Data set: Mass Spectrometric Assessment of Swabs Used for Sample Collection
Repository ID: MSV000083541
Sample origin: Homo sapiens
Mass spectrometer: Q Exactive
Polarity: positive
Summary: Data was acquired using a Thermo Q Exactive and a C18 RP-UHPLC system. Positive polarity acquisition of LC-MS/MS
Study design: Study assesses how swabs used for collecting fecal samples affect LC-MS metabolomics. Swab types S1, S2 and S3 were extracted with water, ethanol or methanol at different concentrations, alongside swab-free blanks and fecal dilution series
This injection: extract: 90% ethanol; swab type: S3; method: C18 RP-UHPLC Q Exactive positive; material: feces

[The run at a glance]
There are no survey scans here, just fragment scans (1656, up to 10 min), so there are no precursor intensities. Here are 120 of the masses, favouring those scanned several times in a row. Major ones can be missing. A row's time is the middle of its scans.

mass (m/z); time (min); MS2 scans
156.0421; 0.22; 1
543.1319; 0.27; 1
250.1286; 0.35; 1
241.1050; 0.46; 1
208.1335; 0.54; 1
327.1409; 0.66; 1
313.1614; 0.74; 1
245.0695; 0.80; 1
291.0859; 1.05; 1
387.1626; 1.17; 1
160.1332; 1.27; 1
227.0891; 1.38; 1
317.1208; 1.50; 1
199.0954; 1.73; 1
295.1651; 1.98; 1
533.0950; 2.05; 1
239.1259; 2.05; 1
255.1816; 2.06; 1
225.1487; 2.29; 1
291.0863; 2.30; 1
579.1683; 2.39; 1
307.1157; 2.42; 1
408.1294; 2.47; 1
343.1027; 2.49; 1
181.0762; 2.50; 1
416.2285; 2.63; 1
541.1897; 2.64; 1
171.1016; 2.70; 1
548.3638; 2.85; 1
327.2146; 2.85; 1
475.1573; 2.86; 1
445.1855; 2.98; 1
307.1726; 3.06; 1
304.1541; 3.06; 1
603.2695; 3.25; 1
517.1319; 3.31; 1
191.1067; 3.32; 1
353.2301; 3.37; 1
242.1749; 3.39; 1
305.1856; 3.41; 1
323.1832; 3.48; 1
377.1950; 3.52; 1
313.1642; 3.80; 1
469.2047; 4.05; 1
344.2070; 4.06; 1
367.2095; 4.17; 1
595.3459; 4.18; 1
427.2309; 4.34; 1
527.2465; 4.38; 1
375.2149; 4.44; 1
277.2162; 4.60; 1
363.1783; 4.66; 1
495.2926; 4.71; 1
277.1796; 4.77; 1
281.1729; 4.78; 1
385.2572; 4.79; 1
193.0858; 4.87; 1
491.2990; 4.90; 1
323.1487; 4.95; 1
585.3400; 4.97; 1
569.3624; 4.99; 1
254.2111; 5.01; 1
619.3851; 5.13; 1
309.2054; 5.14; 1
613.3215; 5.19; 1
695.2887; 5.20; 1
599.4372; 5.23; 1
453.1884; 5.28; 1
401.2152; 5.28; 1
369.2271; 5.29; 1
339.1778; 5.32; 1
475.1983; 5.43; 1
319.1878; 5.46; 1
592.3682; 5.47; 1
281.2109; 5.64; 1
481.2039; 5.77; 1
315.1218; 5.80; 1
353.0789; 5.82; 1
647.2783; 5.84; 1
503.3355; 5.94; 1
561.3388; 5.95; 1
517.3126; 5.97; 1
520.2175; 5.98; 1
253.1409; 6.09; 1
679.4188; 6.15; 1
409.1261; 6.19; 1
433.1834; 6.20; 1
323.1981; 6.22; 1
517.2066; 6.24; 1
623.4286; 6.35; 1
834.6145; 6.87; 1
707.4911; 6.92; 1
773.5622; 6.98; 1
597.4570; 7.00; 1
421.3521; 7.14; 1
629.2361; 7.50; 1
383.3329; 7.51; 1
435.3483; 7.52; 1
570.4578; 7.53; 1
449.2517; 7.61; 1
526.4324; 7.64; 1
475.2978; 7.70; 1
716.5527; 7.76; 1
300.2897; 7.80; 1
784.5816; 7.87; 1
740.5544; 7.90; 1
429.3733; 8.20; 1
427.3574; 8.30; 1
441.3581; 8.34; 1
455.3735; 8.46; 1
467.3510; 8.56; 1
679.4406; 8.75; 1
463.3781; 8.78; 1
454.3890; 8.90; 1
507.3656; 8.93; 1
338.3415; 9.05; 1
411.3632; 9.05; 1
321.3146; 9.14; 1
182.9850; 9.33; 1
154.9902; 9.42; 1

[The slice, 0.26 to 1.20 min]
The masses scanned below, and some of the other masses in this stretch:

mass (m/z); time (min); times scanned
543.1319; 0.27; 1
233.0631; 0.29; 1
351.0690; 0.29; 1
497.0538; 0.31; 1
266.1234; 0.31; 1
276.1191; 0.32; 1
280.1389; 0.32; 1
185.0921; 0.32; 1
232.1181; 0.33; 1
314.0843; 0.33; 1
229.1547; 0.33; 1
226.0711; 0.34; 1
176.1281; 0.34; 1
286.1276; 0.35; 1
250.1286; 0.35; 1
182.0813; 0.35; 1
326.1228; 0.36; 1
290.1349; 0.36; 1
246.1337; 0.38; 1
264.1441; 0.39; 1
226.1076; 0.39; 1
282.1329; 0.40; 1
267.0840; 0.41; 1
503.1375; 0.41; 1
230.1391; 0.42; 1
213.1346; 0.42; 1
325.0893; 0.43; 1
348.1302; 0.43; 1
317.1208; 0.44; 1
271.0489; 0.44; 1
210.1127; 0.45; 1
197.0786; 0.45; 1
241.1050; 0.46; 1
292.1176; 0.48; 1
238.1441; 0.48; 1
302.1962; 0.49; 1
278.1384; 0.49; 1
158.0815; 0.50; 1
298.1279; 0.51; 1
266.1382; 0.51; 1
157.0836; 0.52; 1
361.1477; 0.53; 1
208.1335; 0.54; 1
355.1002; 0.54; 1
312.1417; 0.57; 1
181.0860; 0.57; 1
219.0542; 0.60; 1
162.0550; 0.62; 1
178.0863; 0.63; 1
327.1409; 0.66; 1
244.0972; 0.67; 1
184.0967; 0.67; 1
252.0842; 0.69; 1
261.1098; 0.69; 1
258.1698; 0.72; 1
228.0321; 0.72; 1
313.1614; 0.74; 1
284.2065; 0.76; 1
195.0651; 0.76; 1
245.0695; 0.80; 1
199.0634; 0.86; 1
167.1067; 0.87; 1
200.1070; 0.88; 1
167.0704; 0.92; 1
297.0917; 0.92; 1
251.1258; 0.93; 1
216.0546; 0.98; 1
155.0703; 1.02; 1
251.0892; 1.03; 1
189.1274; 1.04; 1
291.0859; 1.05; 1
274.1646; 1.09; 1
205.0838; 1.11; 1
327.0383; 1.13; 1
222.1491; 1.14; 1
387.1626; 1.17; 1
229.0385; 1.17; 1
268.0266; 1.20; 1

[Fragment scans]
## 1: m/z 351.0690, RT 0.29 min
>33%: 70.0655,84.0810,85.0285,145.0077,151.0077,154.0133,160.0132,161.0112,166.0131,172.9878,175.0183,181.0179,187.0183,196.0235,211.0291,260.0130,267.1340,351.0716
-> Small ions: 154.0133 C6H4NO4+, 85.0285 C4H5O2+, 84.0810 C5H10N+, 70.0655 C4H8N+. Commonly read as 84.0810 (lysine or pipecolate immonium), 70.0655 (proline immonium), though other structures fit. Formula: undetermined. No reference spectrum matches.

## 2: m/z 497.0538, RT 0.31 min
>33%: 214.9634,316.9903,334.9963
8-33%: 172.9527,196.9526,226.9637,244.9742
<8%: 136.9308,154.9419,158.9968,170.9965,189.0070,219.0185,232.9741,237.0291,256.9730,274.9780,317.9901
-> Likely inorganic or metal-containing ion. Confidence 0.80.

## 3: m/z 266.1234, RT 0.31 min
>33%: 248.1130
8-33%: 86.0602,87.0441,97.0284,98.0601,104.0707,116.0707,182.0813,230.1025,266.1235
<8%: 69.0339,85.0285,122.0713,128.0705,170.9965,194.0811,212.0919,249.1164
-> Neutral losses: H2O to 248.1130, 2 H2O to 230.1025, C6H12O6 to 86.0602. Tentatively 1-[(3-carboxypropyl)amino]-1-deoxy-fructofuranose, O=C(O)CCCNCC1(O)OC(CO)C(O)C1O or a related isomer (C10H19NO7, [M+H]+). Confidence 0.51.
Possible structures for C10H19NO7 [M+H]+ (probability): 1-[(3-carboxypropyl)amino]-1-deoxy-fructofuranose, O=C(O)CCCNCC1(O)OC(CO)C(O)C1O 37%; O=C(O)CCCNCC1(O)OCC(O)C(O)C1O 3%; none of these 60%

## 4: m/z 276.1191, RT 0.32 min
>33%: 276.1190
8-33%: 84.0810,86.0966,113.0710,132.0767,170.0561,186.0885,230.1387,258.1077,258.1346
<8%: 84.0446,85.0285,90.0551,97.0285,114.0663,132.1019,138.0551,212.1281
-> Neutral losses: H2O to 258.1077, C6H10O5 to 114.0663. Best ion formula, uncertain: C10H18N3O6+. Confidence 0.63.

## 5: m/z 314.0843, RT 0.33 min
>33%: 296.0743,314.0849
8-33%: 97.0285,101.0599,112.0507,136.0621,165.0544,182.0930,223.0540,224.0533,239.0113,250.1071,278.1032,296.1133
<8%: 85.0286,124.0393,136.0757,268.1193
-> Neutral losses: H2O to 296.0743. Tentatively N-Fructosyl pyroglutamate, O=C(O)C1CCC(=O)N1CC1(O)OC(CO)C(O)C1O or a related isomer (C11H17NO8, [M+Na]+). A better scan would help confirm this. Confidence 0.51.
Possible structures for C11H17NO8 [M+Na]+ (probability): N-Fructosyl pyroglutamate, O=C(O)C1CCC(=O)N1CC1(O)OC(CO)C(O)C1O 16%; O=C(O)C1CCC(=O)N1CC1(O)OCC(O)C(O)C1O 8%; none of these 76%

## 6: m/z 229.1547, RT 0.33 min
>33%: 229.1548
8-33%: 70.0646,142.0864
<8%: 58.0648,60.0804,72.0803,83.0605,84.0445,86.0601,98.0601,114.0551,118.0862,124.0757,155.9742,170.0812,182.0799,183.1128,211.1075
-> Neutral losses: C2H6O to 183.1128, C3H9N to 170.0812. Ion C11H21N2O3+, likely [M+H]+ of C11H20N2O3; structure open. Confidence 0.74.

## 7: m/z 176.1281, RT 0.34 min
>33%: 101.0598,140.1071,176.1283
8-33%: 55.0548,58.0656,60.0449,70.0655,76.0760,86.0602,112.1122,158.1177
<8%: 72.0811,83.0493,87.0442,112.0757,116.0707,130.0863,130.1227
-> Neutral losses: H2O to 158.1177, 2 H2O to 140.1071, C2H6O to 130.0863, CH2O2 + H2O to 112.1122. Tentatively 5-(2-hydroxypropylamino)pentanoic acid, CC(O)CNCCCCC(=O)O (C8H17NO3, [M+H]+). Confidence 0.59.
Possible structures for C8H17NO3 [M+H]+ (probability): 5-(2-hydroxypropylamino)pentanoic acid, CC(O)CNCCCCC(=O)O 59%; 5-(3-hydroxypropylamino)pentanoic acid, O=C(O)CCCCNCCCO 9%; none of these 32%

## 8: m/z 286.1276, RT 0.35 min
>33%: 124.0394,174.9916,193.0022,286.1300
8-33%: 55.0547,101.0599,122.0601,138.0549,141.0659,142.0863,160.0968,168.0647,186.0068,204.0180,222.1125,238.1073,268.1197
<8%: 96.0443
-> Neutral losses: CH2O2 + H2O to 222.1125. Small ions: 141.0659 C6H9N2O2+, 124.0394 C6H6NO2+, 122.0601 C7H8NO+, 101.0599 C5H9O2+, 55.0547 C4H7+. Formula: undetermined. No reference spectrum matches.

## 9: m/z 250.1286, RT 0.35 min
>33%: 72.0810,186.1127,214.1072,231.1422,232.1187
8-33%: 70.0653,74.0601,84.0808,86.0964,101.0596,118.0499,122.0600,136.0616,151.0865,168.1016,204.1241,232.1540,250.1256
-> Ion C10H20NO6+, likely [M+H]+ of C10H19NO6; structure open. Confidence 0.85. Class: Carboxylic acids and derivatives.
Possible structures for C10H19NO6 [M+H]+ (probability): CC(C)C(NCC(=O)C(O)C(O)CO)C(=O)O 20%; CC(C)C(NCC1(O)OCC(O)C1O)C(=O)O (in silico) 6%; none of these 74%

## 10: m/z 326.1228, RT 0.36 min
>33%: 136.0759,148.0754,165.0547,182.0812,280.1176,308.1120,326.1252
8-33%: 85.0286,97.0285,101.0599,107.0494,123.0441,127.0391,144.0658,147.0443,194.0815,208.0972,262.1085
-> Best ion formula, uncertain: C15H20NO7+. Confidence 0.89. Class: Carboxylic acids and derivatives.
Possible structures for C15H21NO8 [M+H-H2O]+ (probability): N-Fructosyl tyrosine, O=C(O)C(Cc1ccc(O)cc1)NCC1(O)OC(CO)C(O)C1O 10%; O=C(O)C(Cc1ccc(O)cc1)NC1(CO)OC(CO)C(O)C1O 6%; N-(1-deoxy-fructopyranos-1-yl)-tyrosine betaine, O=C(O)C(Cc1ccc(O)cc1)NCC1(O)OCC(O)C(O)C1O 4%; none of these 80%

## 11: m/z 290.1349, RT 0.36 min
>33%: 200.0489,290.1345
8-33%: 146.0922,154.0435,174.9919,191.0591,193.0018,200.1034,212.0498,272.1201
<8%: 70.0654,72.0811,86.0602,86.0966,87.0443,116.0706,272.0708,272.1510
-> Ion formula C11H20N3O6+; adduct and structure open. A better scan would help confirm this.

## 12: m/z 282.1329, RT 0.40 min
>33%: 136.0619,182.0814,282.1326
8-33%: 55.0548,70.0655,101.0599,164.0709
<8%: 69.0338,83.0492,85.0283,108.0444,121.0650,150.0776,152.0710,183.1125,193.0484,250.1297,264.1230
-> Best ion formula, uncertain: C14H20NO5+. This ion alone may not settle the call. Confidence 0.75.

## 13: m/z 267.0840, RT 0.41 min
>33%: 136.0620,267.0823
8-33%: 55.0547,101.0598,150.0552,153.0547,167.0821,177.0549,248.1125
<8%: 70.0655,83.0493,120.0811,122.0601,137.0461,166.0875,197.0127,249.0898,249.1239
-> Small ions: 153.0547 C8H9O3+, 136.0620 C5H6N5+, 120.0811 C8H10N+, 101.0598 C5H9O2+, 55.0547 C4H7+. Commonly read as 136.0620 (protonated adenine), though other structures fit. Formula candidates: C9H11N6O4+ 0.10. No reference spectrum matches.

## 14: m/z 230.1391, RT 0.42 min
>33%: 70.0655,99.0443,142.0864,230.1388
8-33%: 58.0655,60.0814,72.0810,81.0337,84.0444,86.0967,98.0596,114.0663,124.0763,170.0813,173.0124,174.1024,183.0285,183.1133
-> Ion formula C11H20NO4+; adduct and structure open. Confidence 0.99.

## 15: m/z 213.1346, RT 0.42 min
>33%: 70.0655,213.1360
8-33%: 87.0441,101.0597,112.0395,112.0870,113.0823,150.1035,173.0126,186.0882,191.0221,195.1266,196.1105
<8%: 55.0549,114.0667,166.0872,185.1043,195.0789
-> Neutral losses: C2H4 to 185.1043. Ion C9H17N4O2+, likely [M+H]+ of C9H16N4O2; structure open. Confidence 0.79. Class: Carboxylic acids and derivatives.

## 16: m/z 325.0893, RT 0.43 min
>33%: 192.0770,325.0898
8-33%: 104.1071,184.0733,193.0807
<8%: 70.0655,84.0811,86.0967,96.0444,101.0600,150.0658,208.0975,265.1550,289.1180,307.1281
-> Best ion formula, uncertain: C13H18NaO8+. A better scan would help confirm this.

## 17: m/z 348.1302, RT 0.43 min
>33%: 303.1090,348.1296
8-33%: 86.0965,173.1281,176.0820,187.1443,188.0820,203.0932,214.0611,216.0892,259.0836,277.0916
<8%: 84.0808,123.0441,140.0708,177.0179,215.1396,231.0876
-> Neutral losses: CH3NO to 303.1090, C5H8O4 to 216.0892. Tentatively Kinetin Riboside, OCC1OC(n2cnc3c(NCc4ccco4)ncnc32)C(O)C1O or a related isomer (C15H17N5O5, [M+H]+). Confidence 0.69.
Possible structures for C15H17N5O5 [M+H]+ (probability): Kinetin Riboside, OCC1OC(n2cnc3c(NCc4ccco4)ncnc32)C(O)C1O 28%; none of these 72%

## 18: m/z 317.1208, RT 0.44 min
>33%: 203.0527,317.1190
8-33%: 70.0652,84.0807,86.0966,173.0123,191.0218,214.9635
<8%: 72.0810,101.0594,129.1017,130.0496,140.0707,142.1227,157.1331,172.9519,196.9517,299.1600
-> Small ions: 130.0496 C5H8NO3+, 86.0966 C5H12N+, 84.0807 C5H10N+, 72.0810 C4H10N+, 70.0652 C4H8N+. Commonly read as 86.0966 (leucine or isoleucine immonium), 84.0807 (lysine or pipecolate immonium), 70.0652 (proline immonium), though other structures fit. Formula: undetermined. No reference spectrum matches.

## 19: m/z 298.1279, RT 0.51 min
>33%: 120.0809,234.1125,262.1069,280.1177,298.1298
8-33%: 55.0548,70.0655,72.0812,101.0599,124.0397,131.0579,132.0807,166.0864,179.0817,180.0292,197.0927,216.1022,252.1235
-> Ion C14H20NO6+, likely [M+H]+ of C14H19NO6; structure open. Confidence 0.89. Class: Carboxylic acids and derivatives.
Possible structures for C14H19NO6 [M+H]+ (probability): O=C(O)C(Cc1ccccc1)NCC1(O)OCC(O)C1O 24%; O=C(O)C(Cc1ccccc1)NCC(=O)C(O)C(O)CO 19%; none of these 57%

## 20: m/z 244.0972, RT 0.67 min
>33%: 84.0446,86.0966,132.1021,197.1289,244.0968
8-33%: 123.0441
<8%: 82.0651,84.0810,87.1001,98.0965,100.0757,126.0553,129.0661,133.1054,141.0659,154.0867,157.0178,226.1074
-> Small ions: 123.0441 C7H7O2+, 86.0966 C5H12N+, 84.0446 C4H6NO+. Commonly read as 86.0966 (leucine or isoleucine immonium), 84.0446 (glutamate or glutamine fragment), though other structures fit. Formula candidates: C14H14NO3+ 0.67. Top candidate: [M+H]+ of C14H13NO3. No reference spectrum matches.

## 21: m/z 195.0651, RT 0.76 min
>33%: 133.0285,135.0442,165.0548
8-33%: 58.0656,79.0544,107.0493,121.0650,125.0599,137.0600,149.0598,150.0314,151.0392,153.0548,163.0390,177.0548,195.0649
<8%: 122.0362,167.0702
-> Ion formula C10H11O4+; adduct and structure open. Confidence 1.00.

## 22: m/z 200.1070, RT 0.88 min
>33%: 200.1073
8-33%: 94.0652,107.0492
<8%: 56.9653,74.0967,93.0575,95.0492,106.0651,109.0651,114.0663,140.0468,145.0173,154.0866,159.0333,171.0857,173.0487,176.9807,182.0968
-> Ion C13H14NO+, likely [M+H]+ of C13H13NO; structure open. Confidence 0.98.

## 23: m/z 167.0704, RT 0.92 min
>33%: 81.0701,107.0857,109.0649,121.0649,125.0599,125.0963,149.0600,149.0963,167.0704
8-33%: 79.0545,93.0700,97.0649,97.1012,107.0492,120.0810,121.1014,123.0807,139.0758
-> Precursor ion composition C9H11O3+; no structure assigned.

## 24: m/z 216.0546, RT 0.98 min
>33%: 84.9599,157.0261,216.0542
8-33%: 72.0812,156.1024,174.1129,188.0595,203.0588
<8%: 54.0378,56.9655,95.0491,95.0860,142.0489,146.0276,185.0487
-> Neutral losses: CO to 188.0595. Small ions: 95.0491 C6H7O+, 72.0812 C4H10N+. Formula: undetermined. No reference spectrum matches.

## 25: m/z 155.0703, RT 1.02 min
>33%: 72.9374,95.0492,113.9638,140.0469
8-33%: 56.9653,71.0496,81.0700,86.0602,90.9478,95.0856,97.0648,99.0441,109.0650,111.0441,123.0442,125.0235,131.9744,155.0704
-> Ion C8H11O3+, likely [M+H]+ of C8H10O3; structure open. Confidence 0.96. Class: Phenols.
Possible structures for C8H10O3 [M+H]+ (probability): Syringol, COc1cccc(OC)c1O 35%; 2,5-Dimethoxyphenol, COc1ccc(OC)c(O)c1 6%; 2,4-Dimethoxyphenol, COc1ccc(O)c(OC)c1 4%; none of these 55%

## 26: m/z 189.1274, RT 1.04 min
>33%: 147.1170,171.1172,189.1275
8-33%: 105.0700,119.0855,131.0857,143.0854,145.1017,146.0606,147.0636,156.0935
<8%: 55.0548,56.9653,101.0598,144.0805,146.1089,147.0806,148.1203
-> Ion formula C13H17O+; adduct and structure open. Confidence 1.00.

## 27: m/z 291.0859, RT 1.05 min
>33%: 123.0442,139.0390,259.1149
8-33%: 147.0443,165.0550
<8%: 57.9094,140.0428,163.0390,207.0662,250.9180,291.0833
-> epicatechin, C15H14O6, [M+H]+, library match (level 2). SMILES Oc1cc(O)c2c(c1)OC(c1ccc(O)c(O)c1)C(O)C2 Could also be 3`,4,4`,5,7-Pentahydroxyflavan (Oc1cc(O)c2c(c1)OC(c1ccc(O)c(O)c1)CC2O).

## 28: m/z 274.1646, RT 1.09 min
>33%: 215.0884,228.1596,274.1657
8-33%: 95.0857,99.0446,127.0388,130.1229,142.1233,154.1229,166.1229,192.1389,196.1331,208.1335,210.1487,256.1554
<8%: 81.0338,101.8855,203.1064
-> Ion formula C13H24NO5+; adduct and structure open. Confidence 0.99.

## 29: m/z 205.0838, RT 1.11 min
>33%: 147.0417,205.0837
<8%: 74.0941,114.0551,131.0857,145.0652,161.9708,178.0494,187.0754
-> Ion formula C10H14NaO3+; adduct and structure open. Confidence 0.96.
Possible structures for C10H14O3 [M+Na]+ (probability): 2,2,6-trimethyl-7,7a-dihydro-3aH-1,3-benzodioxol-4-one, CC1=CC(=O)C2OC(C)(C)OC2C1 8%; 2,2-dimethyl-4,4a,8,8a-tetrahydro-1,3-benzodioxin-5-one, CC1(C)OCC2C(=O)C=CCC2O1 5%; 2,2,3a-trimethyl-4,7a-dihydro-1,3-benzodioxol-5-one, CC1(C)OC2C=CC(=O)CC2(C)O1 4%; 2,2,7a-trimethyl-3a,4-dihydro-1,3-benzodioxol-5-one, CC1(C)OC2CC(=O)C=CC2(C)O1 4%; none of these 79%

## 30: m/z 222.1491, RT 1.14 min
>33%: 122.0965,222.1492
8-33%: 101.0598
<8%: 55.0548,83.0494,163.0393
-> Ion formula C13H20NO2+; adduct and structure open. Confidence 1.00.
Possible structures for C13H20NO2 [M]+ (probability): Cc1cc(C)[n+](CCCCC(=O)O)c(C)c1 (in silico) 14%; none of these 86%

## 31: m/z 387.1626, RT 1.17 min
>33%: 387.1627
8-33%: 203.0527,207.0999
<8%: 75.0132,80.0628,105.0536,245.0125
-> Ion formula C16H28NaO9+; adduct and structure open. Confidence 0.91.

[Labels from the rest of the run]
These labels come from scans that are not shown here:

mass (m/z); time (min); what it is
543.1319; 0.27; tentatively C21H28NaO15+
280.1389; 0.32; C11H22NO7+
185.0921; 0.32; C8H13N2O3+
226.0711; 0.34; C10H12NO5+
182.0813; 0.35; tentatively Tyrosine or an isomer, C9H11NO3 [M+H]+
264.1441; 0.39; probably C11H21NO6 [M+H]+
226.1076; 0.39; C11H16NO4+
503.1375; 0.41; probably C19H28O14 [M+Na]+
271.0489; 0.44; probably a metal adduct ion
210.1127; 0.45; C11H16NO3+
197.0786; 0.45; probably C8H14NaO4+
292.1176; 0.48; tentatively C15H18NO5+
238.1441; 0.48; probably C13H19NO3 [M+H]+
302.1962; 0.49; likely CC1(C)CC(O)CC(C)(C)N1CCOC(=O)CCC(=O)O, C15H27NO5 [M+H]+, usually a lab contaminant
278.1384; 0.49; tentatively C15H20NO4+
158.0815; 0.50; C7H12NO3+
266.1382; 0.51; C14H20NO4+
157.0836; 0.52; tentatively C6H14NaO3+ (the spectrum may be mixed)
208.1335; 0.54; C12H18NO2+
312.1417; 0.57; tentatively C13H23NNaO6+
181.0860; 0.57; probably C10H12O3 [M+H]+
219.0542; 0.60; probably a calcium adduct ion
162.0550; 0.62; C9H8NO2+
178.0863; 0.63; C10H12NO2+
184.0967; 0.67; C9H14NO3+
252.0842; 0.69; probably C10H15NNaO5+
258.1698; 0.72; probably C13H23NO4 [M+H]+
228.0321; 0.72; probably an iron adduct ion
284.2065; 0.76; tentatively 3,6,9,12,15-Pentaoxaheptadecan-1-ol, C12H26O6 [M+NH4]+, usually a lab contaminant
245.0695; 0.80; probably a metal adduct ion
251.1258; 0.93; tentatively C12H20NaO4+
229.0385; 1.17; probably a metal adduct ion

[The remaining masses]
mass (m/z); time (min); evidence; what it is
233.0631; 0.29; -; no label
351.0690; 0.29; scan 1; no label
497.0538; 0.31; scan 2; probably an inorganic or metal-containing ion
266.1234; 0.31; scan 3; tentatively 1-[(3-carboxypropyl)amino]-1-deoxy-fructofuranose or an isomer, C10H19NO7 [M+H]+
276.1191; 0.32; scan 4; tentatively C10H18N3O6+
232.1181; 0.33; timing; probably [M+H-H2O]+ of the molecule that gives 250.1286 (C10H19NO6)
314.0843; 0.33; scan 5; tentatively N-Fructosyl pyroglutamate or an isomer, C11H17NO8 [M+Na]+
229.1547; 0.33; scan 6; probably C11H20N2O3 [M+H]+
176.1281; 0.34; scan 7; tentatively 5-(2-hydroxypropylamino)pentanoic acid, C8H17NO3 [M+H]+
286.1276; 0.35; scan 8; no label
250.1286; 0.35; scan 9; probably C10H19NO6 [M+H]+
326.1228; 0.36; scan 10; tentatively C15H20NO7+
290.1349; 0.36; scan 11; probably C11H20N3O6+
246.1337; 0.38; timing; probably [M+H-H2O]+ of the molecule that gives 264.1441 (C11H21NO6)
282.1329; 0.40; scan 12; tentatively C14H20NO5+
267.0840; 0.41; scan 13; no label
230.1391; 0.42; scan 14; C11H20NO4+
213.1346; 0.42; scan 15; probably C9H16N4O2 [M+H]+
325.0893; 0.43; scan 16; tentatively C13H18NaO8+
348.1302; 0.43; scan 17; tentatively Kinetin Riboside or an isomer, C15H17N5O5 [M+H]+
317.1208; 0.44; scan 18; no label
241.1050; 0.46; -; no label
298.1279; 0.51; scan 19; probably C14H19NO6 [M+H]+
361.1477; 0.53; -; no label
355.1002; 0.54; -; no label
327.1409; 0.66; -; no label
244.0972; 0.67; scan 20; no label
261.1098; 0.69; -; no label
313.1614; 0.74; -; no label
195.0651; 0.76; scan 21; C10H11O4+
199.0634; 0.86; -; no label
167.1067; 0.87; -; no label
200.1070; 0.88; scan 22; probably C13H13NO [M+H]+
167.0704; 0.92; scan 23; C9H11O3+
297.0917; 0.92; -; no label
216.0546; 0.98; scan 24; no label
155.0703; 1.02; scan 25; probably C8H10O3 [M+H]+
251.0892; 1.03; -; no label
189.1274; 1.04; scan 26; C13H17O+
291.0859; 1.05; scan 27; putatively epicatechin or an isomer, C15H14O6 [M+H]+
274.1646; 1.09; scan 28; C13H24NO5+
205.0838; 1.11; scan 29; C10H14NaO3+
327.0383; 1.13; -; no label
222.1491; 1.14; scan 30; C13H20NO2+
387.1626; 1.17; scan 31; C16H28NaO9+
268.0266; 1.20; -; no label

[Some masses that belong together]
- At 0.35 min, 2 masses probably come from one molecule, C10H19NO6: 250.1286 [M+H]+ and 232.1181 [M+H-H2O]+.
- At 0.39 min, 2 masses probably come from one molecule, C11H21NO6: 264.1441 [M+H]+ and 246.1337 [M+H-H2O]+.